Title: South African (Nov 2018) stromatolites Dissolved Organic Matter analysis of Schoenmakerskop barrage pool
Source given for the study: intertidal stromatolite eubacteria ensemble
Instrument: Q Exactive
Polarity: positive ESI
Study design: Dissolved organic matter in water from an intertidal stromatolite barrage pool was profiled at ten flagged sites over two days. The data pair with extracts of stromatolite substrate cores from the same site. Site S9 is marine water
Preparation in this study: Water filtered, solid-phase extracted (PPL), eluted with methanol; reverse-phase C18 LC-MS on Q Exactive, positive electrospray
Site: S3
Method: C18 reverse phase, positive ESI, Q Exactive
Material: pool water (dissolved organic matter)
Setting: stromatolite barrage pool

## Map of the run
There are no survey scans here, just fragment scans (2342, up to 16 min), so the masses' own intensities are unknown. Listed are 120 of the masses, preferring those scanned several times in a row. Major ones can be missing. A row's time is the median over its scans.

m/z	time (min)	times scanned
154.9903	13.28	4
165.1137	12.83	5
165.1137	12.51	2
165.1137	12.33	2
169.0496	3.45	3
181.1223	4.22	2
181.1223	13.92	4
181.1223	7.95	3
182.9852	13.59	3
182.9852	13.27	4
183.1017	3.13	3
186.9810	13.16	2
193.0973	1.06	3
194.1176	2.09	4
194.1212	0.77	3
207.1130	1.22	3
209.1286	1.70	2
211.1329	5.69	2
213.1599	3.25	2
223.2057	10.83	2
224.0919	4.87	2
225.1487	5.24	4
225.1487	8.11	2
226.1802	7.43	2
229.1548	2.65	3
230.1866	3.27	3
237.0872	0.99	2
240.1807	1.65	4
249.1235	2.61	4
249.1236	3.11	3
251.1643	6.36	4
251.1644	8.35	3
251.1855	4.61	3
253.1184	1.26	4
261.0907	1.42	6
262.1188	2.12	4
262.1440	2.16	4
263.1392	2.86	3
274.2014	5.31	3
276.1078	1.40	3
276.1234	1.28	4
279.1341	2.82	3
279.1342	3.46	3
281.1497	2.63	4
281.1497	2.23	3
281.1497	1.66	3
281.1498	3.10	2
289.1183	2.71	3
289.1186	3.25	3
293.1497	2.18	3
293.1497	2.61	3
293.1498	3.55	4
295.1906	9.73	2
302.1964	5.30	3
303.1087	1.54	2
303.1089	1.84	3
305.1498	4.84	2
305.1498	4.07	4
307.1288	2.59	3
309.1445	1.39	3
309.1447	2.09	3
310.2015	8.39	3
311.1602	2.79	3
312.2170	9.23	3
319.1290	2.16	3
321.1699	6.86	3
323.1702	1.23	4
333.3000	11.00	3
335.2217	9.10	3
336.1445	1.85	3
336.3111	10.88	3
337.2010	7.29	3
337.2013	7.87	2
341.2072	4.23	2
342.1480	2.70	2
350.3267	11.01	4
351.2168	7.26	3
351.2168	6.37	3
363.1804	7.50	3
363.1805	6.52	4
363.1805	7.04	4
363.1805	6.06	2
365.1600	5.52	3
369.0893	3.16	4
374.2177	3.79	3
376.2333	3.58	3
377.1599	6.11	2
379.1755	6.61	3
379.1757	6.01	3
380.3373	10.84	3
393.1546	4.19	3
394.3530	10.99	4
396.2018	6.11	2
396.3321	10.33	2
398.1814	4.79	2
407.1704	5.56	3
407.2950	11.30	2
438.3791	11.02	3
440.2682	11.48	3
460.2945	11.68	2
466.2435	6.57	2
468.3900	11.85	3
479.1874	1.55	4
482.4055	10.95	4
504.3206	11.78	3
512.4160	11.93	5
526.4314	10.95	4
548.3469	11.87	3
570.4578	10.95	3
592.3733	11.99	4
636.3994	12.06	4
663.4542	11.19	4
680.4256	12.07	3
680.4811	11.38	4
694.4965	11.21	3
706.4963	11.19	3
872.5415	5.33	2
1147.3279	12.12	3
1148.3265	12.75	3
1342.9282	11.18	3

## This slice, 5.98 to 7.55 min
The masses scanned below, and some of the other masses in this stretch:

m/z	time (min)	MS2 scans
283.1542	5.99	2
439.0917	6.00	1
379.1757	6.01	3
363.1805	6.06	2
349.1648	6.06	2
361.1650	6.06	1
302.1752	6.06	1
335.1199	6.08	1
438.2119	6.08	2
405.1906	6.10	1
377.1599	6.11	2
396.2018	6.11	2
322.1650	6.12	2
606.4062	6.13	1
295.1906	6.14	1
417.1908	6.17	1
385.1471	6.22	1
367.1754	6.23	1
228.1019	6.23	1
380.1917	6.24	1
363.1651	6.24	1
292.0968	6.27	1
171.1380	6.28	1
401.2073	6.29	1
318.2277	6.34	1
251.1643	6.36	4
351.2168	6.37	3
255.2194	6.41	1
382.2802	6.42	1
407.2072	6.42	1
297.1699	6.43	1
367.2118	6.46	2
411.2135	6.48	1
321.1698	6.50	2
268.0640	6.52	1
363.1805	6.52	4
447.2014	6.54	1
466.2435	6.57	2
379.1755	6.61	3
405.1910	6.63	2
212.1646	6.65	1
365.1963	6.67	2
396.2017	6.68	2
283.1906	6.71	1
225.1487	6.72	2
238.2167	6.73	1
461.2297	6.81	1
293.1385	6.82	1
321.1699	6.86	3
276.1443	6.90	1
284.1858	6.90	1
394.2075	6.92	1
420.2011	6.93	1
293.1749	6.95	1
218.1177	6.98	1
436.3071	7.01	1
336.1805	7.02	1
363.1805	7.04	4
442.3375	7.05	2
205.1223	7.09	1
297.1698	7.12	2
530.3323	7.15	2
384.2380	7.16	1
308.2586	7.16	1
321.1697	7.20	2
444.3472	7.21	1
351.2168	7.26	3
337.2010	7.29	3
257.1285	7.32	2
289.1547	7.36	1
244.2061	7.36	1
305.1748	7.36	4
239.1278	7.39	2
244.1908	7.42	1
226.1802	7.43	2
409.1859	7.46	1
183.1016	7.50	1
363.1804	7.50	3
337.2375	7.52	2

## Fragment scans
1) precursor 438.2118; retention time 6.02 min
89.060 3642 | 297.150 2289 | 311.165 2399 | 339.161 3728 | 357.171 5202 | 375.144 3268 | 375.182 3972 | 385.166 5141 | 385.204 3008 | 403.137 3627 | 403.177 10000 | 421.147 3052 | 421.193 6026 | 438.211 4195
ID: The ion is C22H32NO8+. This scan alone may not settle the call.

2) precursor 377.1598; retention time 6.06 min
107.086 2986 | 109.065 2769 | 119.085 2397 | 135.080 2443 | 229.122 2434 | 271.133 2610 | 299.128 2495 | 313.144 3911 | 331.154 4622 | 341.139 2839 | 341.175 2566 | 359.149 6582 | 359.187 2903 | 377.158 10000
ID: Fragment formulas: 359.149 C20H23O6+, 331.154 C19H23O5+. The ion is C20H25O7+.

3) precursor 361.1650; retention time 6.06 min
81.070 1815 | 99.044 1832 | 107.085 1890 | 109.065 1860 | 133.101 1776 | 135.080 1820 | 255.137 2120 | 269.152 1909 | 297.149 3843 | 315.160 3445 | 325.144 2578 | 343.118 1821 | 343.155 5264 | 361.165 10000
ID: The ion is C20H25O6+.

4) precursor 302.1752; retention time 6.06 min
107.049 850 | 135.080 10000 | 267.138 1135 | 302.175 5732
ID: Assigned ions: 267.138 C18H19O2+, 135.080 C9H11O+, 107.049 C7H7O+. The ion is C18H24NO3+. Likely class: Benzene and substituted derivatives.

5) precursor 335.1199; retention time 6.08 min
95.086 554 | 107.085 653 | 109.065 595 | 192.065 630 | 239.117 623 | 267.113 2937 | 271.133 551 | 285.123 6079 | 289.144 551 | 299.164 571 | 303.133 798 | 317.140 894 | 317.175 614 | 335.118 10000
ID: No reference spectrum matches. Formula: undetermined. Low-mass fragments fit 109.065 C7H9O+, 107.085 C8H11+, 95.086 C7H11+.

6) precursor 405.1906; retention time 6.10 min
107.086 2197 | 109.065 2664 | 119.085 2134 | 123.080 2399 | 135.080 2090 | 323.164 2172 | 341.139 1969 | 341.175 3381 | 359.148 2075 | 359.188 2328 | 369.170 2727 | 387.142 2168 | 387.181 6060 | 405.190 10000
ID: Assigned product ions: 387.181 C22H27O6+, 341.175 C21H25O4+. Likely formula C22H28O7 ([M+H]+, ion C22H29O7+).

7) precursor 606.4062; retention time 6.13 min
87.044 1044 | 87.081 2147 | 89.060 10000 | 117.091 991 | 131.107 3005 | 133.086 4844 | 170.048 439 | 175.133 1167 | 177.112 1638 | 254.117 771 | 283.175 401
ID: Assigned product ions: 177.112 C8H17O4+, 175.133 C9H19O3+, 131.107 C7H15O2+, 89.060 C4H9O2+, 87.081 C5H11O+, 87.044 C4H7O2+. Likely formula C27H56O13 ([M+NH4]+, ion C27H60NO13+). Likely class: Organooxygen compounds.
Possible structures for C27H56O13 [M+NH4]+ (probability): CCCOCCOCCOCCOCCOCCOCCOCCOCCOCCOCCOCCOCCO, p=0.28; CC(C)OCCOCCOCCOCCOCCOCCOCCOCCOCCOCCOCCOCCO, p=0.24; none of these, p=0.48

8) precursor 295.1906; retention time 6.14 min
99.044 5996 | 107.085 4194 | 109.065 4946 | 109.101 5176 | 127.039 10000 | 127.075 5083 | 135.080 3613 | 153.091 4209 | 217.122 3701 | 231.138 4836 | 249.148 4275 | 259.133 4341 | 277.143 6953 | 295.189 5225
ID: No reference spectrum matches. Formula: undetermined. Precursor loses C2H6O to 249.148. Low-mass fragments fit 127.075 C7H11O2+, 127.039 C6H7O3+, 109.101 C8H13+, 109.065 C7H9O+, 99.044 C5H7O2+.

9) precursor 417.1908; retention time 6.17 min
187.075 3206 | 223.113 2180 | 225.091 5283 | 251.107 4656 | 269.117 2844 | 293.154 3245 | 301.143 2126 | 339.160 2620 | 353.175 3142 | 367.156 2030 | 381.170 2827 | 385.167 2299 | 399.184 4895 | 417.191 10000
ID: Fragment formulas: 293.154 C20H21O2+, 251.107 C17H15O2+, 225.091 C15H13O2+, 187.075 C12H11O2+. The ion is C23H29O7+.

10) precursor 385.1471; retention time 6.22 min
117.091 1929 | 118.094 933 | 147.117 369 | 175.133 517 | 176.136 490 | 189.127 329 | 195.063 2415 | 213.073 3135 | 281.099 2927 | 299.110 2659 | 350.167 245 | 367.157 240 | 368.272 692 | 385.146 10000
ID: Assigned ions: 281.099 C12H18NaO6+, 213.073 C8H14NaO5+. Likely formula C16H26O9 ([M+Na]+, ion C16H26NaO9+).
Possible structures for C16H26O9 [M+Na]+ (probability): CC(O)CC(=O)OC(C)CC(=O)OC(C)CC(=O)OC(C)CC(=O)O, p=0.46; CCC(O)C(=O)OC(CC)C(=O)OC(CC)C(=O)OC(CC)C(=O)O, p=0.04; none of these, p=0.50

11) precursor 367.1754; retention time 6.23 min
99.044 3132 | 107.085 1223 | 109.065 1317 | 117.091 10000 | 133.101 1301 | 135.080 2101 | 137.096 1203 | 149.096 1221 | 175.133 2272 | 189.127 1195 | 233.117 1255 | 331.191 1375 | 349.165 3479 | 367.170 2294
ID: Assigned ions: 349.165 C19H25O6+, 117.091 C6H13O2+. The ion is C19H27O7+.

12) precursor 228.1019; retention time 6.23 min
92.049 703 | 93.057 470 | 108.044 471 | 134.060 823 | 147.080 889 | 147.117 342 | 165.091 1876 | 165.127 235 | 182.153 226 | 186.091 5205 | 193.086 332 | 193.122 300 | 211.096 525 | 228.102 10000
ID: Fragments: 186.091 C12H12NO+, 147.080 C10H11O+, 134.060 C8H8NO+, 92.049 C6H6N+. The ion is C14H14NO2+.

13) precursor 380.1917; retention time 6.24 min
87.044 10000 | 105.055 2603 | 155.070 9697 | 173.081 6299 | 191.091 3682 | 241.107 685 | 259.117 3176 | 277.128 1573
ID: Comes out with scan 10, and the two masses fit one molecule, C16H26O9, as [M+Na]+ there and [M+NH4]+ here. Fragments: 173.081 C8H13O4+, 155.070 C8H11O3+, 87.044 C4H7O2+. [M+NH4]+ of C16H26O9, probably CC(O)CC(=O)OC(C)CC(=O)OC(C)CC(=O)OC(C)CC(=O)O. Likely class: Carboxylic acids and derivatives.
Possible structures for C16H26O9 [M+NH4]+ (probability): CC(O)CC(=O)OC(C)CC(=O)OC(C)CC(=O)OC(C)CC(=O)O, p=0.71; none of these, p=0.29

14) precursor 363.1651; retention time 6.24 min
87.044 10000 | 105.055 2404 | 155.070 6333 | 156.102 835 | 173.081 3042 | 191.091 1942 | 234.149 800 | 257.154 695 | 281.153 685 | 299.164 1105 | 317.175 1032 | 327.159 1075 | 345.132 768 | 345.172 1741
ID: Comes out with scan 13, and the two masses fit one molecule, C16H26O9, as [M+NH4]+ there and [M+H]+ here. That would make the ion C16H27O9+.
Possible structures for C16H26O9 [M+H]+ (probability): CC(O)CC(=O)OC(C)CC(=O)OC(C)CC(=O)OC(C)CC(=O)O, p=0.50; none of these, p=0.50

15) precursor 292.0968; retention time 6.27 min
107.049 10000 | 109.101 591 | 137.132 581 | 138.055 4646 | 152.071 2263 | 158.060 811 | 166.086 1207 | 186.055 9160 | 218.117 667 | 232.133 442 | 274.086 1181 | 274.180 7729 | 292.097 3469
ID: Fragment formulas: 186.055 C11H8NO2+, 138.055 C7H8NO2+, 107.049 C7H7O+. Likely formula C18H13NO3 ([M+H]+, ion C18H14NO3+).

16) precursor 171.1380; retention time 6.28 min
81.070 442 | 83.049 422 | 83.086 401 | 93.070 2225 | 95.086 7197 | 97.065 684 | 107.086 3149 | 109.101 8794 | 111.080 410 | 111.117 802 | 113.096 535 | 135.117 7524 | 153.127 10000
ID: Assigned ions: 153.127 C10H17O+, 135.117 C10H15+, 109.101 C8H13+, 107.086 C8H11+, 95.086 C7H11+, 93.070 C7H9+. Likely formula C10H18O2 ([M+H]+, ion C10H19O2+).
Possible structures for C10H18O2 [M+H]+ (probability): 3-propan-2-ylheptane-2,6-dione, CC(=O)CCC(C(C)=O)C(C)C, p=0.21; delta-Decalactone, CCCCCC1CCCC(=O)O1, p=0.08; decane-2,9-dione, CC(=O)CCCCCCC(C)=O, p=0.04; none of these, p=0.67

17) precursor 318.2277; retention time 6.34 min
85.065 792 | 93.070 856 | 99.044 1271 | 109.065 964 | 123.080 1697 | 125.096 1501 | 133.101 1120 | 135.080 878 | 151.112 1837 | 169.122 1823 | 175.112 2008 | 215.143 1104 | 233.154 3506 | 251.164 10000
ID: Assigned product ions: 251.164 C15H23O3+, 233.154 C15H21O2+. Likely formula C16H28O5 ([M+NH4]+, ion C16H32NO5+).

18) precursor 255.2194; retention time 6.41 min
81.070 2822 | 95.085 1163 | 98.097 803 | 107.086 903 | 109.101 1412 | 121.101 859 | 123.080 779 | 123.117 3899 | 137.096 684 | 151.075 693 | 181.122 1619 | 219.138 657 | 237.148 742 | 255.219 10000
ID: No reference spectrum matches. Formula: undetermined. Low-mass fragments fit 98.097 C6H12N+.

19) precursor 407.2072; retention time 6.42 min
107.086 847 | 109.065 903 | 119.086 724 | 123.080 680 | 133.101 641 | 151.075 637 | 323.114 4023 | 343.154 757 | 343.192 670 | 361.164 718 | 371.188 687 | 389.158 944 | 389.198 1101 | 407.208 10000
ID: Likely formula C22H30O7 ([M+H]+, ion C22H31O7+). This scan alone may not settle the call.

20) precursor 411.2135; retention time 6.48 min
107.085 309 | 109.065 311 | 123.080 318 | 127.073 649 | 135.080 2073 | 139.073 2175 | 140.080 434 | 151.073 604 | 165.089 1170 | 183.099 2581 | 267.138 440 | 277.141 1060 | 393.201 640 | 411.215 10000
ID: Likely formula C21H26N6O3 ([M+H]+, ion C21H27N6O3+). This scan alone may not settle the call.
Possible structures for C21H26N6O3 [M+H]+ (probability): CC(C)(c1ccc(O)cc1)c1ccc(OCC(O)CNc2nc(N)nc(N)n2)cc1 (in silico), p=0.15; none of these, p=0.85

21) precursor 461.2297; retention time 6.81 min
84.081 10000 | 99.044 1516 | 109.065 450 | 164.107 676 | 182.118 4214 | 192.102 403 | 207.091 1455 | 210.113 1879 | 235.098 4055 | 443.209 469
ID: Peaks explained: 235.098 C14H11N4+, 182.118 C10H16NO2+, 84.081 C5H10N+. Tentatively O=CCCCC(=O)NC1(C(=O)NCc2ccc(-c3ccccc3-c3nn[nH]n3)cc2)CCCC1 or a related isomer (C25H28N6O3, [M+H]+).

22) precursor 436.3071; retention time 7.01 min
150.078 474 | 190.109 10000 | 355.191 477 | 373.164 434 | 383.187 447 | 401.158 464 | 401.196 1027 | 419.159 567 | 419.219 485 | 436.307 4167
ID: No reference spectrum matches. Formula: undetermined.

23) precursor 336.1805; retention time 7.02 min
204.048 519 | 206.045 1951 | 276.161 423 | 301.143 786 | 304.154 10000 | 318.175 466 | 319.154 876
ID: Peaks explained: 319.154 C18H23O5+, 304.154 C17H22NO4+, 206.045 C10H8NO4+. Likely formula C18H25NO5 ([M+H]+, ion C18H26NO5+).

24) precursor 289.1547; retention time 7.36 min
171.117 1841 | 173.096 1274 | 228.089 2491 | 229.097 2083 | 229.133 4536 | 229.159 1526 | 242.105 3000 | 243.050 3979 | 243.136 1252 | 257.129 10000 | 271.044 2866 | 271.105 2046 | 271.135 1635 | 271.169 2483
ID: Peaks explained: 257.129 C15H17N2O2+, 229.133 C14H17N2O+, 229.097 C13H13N2O2+, 171.117 C13H15+. Likely formula C16H20N2O3 ([M+H]+, ion C16H21N2O3+).

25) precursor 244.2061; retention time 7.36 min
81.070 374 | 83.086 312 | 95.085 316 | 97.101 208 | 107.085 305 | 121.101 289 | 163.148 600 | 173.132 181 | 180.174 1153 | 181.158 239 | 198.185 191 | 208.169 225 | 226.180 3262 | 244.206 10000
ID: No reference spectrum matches. Formula: undetermined. Low-mass fragments fit 163.148 C12H19+, 107.085 C8H11+, 95.085 C7H11+, 83.086 C6H11+, 81.070 C6H9+.

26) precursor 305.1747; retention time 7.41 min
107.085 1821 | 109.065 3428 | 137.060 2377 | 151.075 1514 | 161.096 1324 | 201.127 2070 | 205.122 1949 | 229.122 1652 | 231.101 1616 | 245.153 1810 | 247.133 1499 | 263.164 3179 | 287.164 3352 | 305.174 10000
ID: Peaks explained: 287.164 C18H23O3+, 263.164 C16H23O3+, 205.122 C13H17O2+, 201.127 C14H17O+, 137.060 C8H9O2+, 109.065 C7H9O+. The ion is C18H25O4+.

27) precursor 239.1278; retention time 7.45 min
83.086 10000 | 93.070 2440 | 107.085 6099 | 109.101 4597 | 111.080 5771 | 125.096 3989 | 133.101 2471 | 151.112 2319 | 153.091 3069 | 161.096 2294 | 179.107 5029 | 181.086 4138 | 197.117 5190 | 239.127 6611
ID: Assigned ions: 111.080 C7H11O+, 107.085 C8H11+, 83.086 C6H11+. Likely formula C13H18O4 ([M+H]+, ion C13H19O4+). Likely class: Benzene and substituted derivatives.

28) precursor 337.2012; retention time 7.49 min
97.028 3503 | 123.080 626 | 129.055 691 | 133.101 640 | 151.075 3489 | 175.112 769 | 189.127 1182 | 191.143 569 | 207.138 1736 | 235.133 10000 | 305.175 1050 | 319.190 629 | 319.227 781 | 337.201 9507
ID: Assigned product ions: 235.133 C14H19O3+, 97.028 C5H5O2+. The ion is C19H29O5+.

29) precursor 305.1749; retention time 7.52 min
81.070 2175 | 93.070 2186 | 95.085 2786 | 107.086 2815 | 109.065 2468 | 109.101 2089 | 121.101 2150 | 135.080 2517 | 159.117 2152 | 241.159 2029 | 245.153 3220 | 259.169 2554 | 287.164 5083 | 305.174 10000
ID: The ion is C18H25O4+.

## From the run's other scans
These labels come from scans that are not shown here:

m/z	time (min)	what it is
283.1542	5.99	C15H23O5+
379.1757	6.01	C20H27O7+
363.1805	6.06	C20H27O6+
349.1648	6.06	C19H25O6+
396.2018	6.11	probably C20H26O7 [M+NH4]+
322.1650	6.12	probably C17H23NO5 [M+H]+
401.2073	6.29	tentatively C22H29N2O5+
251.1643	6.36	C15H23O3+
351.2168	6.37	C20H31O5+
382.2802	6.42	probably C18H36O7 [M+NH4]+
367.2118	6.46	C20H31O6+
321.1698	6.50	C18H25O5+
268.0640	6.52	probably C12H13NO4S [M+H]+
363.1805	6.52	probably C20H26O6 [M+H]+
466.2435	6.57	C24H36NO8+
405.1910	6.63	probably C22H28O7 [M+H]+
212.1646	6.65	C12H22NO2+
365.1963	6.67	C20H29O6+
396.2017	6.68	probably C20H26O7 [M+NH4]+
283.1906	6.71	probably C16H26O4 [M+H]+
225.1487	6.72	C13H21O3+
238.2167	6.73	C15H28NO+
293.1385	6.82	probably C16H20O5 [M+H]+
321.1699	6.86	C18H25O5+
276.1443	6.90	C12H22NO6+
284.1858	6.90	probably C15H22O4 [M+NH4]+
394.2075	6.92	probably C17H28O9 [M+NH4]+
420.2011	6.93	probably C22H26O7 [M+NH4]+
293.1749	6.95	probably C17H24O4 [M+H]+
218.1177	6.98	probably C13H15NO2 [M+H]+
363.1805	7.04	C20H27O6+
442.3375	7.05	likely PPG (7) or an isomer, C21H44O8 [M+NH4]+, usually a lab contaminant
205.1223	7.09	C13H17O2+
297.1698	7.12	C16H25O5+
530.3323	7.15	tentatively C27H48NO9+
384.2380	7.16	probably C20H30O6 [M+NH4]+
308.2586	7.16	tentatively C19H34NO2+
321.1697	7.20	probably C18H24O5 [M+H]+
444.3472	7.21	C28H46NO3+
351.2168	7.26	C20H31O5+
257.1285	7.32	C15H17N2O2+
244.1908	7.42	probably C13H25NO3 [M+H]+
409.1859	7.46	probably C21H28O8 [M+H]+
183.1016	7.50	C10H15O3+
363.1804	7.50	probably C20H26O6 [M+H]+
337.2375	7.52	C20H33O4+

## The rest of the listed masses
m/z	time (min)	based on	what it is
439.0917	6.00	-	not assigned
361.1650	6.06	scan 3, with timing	probably [M+H-H2O]+ of the molecule that gives 396.2018 (C20H26O7)
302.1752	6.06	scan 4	C18H24NO3+
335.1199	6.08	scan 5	not assigned
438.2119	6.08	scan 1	probably C22H32NO8+
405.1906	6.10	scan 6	probably C22H28O7 [M+H]+
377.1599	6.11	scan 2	C20H25O7+
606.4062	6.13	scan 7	probably C27H56O13 [M+NH4]+
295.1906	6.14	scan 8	not assigned
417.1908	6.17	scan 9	C23H29O7+
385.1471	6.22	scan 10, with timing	probably [M+Na]+ of the molecule that gives 380.1917 (C16H26O9)
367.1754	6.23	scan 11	C19H27O7+
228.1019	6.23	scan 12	C14H14NO2+
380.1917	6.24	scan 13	likely CC(O)CC(=O)OC(C)CC(=O)OC(C)CC(=O)OC(C)CC(=O)O, C16H26O9 [M+NH4]+
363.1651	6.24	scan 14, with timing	probably [M+H]+ of the molecule that gives 380.1917 (C16H26O9)
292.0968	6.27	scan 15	probably C18H13NO3 [M+H]+
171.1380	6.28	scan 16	probably C10H18O2 [M+H]+
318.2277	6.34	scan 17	probably C16H28O5 [M+NH4]+
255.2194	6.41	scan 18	not assigned
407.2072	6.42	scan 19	probably C22H30O7 [M+H]+
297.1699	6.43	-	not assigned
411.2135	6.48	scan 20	probably C21H26N6O3 [M+H]+
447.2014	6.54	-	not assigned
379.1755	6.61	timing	probably [M+H]+ of the molecule that gives 396.2017 (C20H26O7)
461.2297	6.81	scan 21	tentatively O=CCCCC(=O)NC1(C(=O)NCc2ccc(-c3ccccc3-c3nn[nH]n3)cc2)CCCC1 or an isomer, C25H28N6O3 [M+H]+
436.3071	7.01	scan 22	not assigned
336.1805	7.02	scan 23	probably C18H25NO5 [M+H]+
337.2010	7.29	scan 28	C19H29O5+
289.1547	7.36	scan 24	probably C16H20N2O3 [M+H]+
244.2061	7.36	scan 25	not assigned
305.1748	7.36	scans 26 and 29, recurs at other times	C18H25O4+ (perhaps background, or a peak's tail)
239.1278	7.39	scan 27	probably C13H18O4 [M+H]+
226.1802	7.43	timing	probably [M+H-H2O]+ of the molecule that gives 244.1908 (C13H25NO3)

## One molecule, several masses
- At 6.11 min, 2 masses probably come from one molecule, C20H26O7: 396.2018 [M+NH4]+ and 361.1650 [M+H-H2O]+.
- At 6.24 min, 3 masses probably come from one molecule, likely CC(O)CC(=O)OC(C)CC(=O)OC(C)CC(=O)OC(C)CC(=O)O (C16H26O9): 380.1917 [M+NH4]+, 363.1651 [M+H]+ and 385.1471 [M+Na]+.
- At 6.68 min, 2 masses probably come from one molecule, C20H26O7: 396.2017 [M+NH4]+ and 379.1755 [M+H]+.
- At 7.42 min, 2 masses probably come from one molecule, C13H25NO3: 244.1908 [M+H]+ and 226.1802 [M+H-H2O]+.